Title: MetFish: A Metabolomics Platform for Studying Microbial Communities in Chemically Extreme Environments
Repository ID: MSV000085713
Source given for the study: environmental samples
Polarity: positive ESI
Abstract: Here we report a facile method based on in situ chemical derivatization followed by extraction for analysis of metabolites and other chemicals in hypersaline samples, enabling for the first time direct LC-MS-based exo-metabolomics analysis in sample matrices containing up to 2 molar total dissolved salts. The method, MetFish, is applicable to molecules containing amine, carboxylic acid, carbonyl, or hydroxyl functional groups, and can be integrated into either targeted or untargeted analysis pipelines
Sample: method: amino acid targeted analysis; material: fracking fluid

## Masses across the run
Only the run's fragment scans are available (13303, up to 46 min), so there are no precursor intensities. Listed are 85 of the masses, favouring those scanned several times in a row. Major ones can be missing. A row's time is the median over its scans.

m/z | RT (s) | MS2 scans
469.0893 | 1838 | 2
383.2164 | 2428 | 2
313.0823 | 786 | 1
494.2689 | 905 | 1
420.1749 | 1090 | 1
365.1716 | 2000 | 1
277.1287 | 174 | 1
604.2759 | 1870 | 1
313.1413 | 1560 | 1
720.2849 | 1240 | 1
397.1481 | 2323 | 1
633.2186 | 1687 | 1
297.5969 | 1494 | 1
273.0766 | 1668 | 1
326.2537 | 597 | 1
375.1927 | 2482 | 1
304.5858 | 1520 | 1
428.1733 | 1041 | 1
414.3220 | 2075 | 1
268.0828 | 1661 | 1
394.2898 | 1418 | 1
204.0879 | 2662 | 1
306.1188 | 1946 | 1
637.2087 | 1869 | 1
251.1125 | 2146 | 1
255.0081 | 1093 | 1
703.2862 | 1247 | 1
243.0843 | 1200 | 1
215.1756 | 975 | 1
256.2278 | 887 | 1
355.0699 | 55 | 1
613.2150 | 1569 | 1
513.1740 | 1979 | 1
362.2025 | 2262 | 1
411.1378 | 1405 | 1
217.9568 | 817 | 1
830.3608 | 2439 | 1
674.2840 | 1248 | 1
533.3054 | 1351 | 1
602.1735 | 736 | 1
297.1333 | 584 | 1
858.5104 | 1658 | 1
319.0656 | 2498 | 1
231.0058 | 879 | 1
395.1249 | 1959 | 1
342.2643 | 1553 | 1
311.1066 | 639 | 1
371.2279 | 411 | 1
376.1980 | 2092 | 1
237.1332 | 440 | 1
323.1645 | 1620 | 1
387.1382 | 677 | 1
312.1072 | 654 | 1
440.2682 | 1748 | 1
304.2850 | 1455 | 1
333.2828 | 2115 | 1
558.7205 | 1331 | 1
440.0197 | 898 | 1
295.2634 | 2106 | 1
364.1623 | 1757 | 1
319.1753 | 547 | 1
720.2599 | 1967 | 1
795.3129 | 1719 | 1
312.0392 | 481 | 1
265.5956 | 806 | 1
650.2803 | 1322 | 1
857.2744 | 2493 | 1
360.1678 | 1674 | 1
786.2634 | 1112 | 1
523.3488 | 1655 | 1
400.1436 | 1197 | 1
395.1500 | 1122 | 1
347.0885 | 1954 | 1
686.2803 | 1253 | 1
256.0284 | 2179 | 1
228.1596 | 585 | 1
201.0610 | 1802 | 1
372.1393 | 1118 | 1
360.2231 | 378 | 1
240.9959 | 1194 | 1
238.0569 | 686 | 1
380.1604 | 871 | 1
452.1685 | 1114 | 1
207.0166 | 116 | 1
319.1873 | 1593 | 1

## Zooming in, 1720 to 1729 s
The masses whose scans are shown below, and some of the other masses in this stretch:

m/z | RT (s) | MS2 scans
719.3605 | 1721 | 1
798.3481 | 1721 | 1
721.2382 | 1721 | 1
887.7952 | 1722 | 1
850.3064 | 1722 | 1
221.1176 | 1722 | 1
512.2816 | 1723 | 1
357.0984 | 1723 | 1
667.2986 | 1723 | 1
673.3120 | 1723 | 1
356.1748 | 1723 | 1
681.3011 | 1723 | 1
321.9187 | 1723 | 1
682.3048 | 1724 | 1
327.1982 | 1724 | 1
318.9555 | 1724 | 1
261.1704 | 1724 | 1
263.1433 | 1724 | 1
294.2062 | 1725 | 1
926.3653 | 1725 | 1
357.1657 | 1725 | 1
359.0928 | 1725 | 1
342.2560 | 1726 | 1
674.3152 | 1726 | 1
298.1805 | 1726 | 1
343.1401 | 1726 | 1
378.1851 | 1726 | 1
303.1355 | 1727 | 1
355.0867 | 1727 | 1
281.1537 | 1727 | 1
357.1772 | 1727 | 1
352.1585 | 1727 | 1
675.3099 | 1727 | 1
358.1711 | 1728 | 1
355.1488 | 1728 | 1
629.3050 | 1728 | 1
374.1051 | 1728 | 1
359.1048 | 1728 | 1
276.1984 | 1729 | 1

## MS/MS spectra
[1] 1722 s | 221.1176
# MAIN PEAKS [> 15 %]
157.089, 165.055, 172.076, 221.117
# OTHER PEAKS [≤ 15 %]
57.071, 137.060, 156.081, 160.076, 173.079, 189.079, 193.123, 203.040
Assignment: Tentative composition C13H17O3+. Much of the strong signal is not assigned to this ion.

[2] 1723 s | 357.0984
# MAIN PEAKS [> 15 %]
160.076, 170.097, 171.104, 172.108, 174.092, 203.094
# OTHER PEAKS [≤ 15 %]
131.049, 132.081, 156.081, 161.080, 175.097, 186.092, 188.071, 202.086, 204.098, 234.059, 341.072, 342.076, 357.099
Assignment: By mass alone: 156.081 C11H10N+, 132.081 C9H10N+. Formula candidates: C20H13N4O3+, score 0.17. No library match.

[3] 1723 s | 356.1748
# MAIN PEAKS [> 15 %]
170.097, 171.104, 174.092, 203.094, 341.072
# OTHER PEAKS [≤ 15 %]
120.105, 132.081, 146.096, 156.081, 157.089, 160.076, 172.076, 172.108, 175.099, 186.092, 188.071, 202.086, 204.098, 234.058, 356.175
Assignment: Reads as calcium adduct ion (CaC17H29N2O2Na+). Confidence 0.51.

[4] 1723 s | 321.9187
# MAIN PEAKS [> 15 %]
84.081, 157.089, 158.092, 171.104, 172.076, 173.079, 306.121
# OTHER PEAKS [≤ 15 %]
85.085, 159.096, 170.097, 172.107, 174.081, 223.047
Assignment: By mass alone: 84.081 C5H10N+. Commonly read as 84.081 (lysine or pipecolate immonium), though other structures fit. No confident formula. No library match.

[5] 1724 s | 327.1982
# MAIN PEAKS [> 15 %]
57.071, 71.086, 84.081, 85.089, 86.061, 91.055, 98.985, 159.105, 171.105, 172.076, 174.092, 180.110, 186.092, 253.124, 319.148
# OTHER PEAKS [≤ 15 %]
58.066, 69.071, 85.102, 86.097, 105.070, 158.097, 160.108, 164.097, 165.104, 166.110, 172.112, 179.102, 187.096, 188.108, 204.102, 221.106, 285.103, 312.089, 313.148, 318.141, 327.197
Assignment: By mass alone: 105.070 C8H9+, 91.055 C7H7+, 86.097 C5H12N+, 86.061 C4H8NO+, 85.102 C6H13+, 84.081 C5H10N+, 71.086 C5H11+, 69.071 C5H9+, 58.066 C3H8N+, 57.071 C4H9+. Commonly read as 91.055 (benzyl or tropylium), 84.081 (lysine or pipecolate immonium), though other structures fit. No confident formula. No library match.

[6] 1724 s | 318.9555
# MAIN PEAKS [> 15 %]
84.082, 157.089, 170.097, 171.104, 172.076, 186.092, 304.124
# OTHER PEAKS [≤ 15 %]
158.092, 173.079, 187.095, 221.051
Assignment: By mass alone: 84.082 C5H10N+. Commonly read as 84.082 (lysine or pipecolate immonium), though other structures fit. No confident formula. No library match.

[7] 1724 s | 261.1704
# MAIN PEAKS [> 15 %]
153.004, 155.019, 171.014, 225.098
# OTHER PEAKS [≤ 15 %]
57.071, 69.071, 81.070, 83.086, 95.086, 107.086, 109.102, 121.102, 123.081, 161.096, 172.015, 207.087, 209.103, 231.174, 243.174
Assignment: By mass alone: 109.102 C8H13+, 95.086 C7H11+, 57.071 C4H9+. No confident formula. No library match.

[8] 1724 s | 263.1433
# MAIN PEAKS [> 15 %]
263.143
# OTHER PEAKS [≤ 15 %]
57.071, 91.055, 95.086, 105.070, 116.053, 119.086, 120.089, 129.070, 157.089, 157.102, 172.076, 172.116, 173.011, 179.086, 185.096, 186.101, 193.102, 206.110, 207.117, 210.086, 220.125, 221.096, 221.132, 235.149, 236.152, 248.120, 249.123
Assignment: Tentative composition C19H19O+. Confidence 0.81.
Annotated peaks: 57.071 C4H9+ | 91.055 C7H7+ | 95.086 C7H11+ | 105.070 C8H9+ | 119.086 C9H11+ | 129.070 C10H9+ | 157.102 C12H13+ | 179.086 C14H11+ (C5H8O lost) | 185.096 C13H13O+ (C6H6 lost) | 193.102 C15H13+ (C4H6O lost) | 207.117 C16H15+ (C3H4O lost) | 220.125 C17H16+• | 221.096 C16H13O+ (C3H6 lost) | 235.149 C18H19+ (CO lost) | 248.120 C18H16O+• | 263.143 C19H19O+ precursor

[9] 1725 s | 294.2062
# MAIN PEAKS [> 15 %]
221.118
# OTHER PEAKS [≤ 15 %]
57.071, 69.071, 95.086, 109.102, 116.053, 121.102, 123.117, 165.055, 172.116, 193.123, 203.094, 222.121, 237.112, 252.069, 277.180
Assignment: C17H28NO3+; most likely C17H24O3 as [M+NH4]+. No structure assigned. Confidence 0.86.
Annotated peaks: 57.071 C4H9+ | 95.086 C7H11+ | 109.102 C8H13+ | 165.055 C9H9O3+ | 193.123 C12H17O2+ | 221.118 C13H17O3+ (C4H11N lost) | 277.180 C17H25O3+ (NH3 lost)

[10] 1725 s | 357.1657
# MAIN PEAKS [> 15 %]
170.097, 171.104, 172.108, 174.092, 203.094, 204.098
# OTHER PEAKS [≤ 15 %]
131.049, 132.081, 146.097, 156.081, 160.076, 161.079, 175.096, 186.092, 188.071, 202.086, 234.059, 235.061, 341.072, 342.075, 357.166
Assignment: By mass alone: 156.081 C11H10N+, 132.081 C9H10N+. Formula candidates: C16H25N2O7+, score 0.26. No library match.

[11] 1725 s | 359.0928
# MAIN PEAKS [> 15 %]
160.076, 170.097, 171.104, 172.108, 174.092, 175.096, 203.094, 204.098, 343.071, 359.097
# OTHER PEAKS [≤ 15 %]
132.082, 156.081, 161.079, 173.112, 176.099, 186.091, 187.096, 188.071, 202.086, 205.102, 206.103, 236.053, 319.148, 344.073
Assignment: By mass alone: 156.081 C11H10N+, 132.082 C9H10N+. No confident formula. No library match.

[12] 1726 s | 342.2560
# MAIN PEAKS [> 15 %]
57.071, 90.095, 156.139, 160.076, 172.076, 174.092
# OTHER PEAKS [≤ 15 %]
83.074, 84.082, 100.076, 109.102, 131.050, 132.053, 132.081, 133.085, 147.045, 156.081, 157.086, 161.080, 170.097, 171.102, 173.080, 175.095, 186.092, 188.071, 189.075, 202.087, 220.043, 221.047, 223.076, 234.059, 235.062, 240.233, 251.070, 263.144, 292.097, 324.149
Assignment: By mass alone: 156.081 C11H10N+, 132.081 C9H10N+, 100.076 C5H10NO+, 84.082 C5H10N+, 57.071 C4H9+. No confident formula. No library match.

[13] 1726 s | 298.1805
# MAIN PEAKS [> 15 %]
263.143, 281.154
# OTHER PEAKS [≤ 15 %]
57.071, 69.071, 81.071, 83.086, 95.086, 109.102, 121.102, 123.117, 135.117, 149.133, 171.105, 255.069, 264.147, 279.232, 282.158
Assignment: Composition C19H24NO2+; not identified further. Confidence 0.99.
Annotated peaks: 69.071 C5H9+ | 83.086 C6H11+ | 95.086 C7H11+ | 109.102 C8H13+ | 149.133 C11H17+ | 263.143 C19H19O+ (H2O + NH3 lost) | 281.154 C19H21O2+ (NH3 lost)

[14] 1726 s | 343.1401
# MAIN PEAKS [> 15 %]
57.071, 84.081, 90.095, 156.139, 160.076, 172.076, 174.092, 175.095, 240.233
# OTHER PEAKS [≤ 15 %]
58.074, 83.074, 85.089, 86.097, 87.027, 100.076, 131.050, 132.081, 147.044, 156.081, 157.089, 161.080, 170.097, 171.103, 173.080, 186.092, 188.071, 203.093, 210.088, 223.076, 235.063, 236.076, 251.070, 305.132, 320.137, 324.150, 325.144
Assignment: By mass alone: 156.081 C11H10N+, 132.081 C9H10N+, 100.076 C5H10NO+, 86.097 C5H12N+, 84.081 C5H10N+, 57.071 C4H9+. Commonly read as 84.081 (lysine or pipecolate immonium), though other structures fit. No confident formula. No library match.

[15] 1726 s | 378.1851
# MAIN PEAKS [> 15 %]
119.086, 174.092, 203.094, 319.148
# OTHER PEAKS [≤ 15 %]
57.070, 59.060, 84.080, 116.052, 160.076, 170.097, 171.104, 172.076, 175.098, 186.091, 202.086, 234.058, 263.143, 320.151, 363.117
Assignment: By mass alone: 119.086 C9H11+, 59.060 C2H7N2+. No confident formula. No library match.

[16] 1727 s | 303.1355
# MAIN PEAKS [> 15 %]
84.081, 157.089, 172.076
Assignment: By mass alone: 84.081 C5H10N+. Commonly read as 84.081 (lysine or pipecolate immonium), though other structures fit. Formula candidates: C16H19N2O4+, score 0.09. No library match.

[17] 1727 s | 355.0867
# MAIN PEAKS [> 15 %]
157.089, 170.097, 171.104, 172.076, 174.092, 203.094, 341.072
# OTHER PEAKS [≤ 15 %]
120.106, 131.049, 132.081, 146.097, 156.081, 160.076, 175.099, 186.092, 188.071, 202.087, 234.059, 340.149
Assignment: Formula candidates: C17H15N4O3S+, score 0.53. The first would be C17H14N4O3S as [M+H]+. If C17H15N4O3S+: fragment formulas: 341.072 C16H13N4O3S+, 234.059 C12H12NO2S+, 203.094 C10H11N4O+, 202.087 C12H12NO2+, 186.092 C12H12NO+, 175.099 C9H11N4+, 172.076 C11H10NO+, 160.076 C10H10NO+, 156.081 C11H10N+, 132.081 C9H10N+. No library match.

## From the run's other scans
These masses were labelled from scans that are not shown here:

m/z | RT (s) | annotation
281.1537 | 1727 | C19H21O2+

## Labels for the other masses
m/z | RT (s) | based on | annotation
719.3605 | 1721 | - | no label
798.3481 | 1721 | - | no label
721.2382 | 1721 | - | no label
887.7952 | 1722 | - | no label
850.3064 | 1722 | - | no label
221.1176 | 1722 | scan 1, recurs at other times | tentatively C13H17O3+ (the spectrum may be mixed) (perhaps background, or a peak's tail)
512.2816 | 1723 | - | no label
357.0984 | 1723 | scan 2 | no label
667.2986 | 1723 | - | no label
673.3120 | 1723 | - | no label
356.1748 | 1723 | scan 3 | probably a calcium adduct ion
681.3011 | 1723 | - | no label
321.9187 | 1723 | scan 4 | no label
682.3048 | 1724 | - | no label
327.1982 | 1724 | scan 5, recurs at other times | no label (perhaps background, or a peak's tail)
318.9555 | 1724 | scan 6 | no label
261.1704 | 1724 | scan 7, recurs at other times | no label (perhaps background, or a peak's tail)
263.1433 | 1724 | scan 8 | tentatively C19H19O+
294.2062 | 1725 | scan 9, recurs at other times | probably C17H24O3 [M+NH4]+ (perhaps background, or a peak's tail)
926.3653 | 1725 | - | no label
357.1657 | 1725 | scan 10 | no label
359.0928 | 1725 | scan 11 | no label
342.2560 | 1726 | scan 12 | no label
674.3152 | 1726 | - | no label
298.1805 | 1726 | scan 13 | C19H24NO2+
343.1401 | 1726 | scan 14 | no label
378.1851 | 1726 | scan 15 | no label
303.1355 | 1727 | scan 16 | no label
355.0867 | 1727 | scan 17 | no label
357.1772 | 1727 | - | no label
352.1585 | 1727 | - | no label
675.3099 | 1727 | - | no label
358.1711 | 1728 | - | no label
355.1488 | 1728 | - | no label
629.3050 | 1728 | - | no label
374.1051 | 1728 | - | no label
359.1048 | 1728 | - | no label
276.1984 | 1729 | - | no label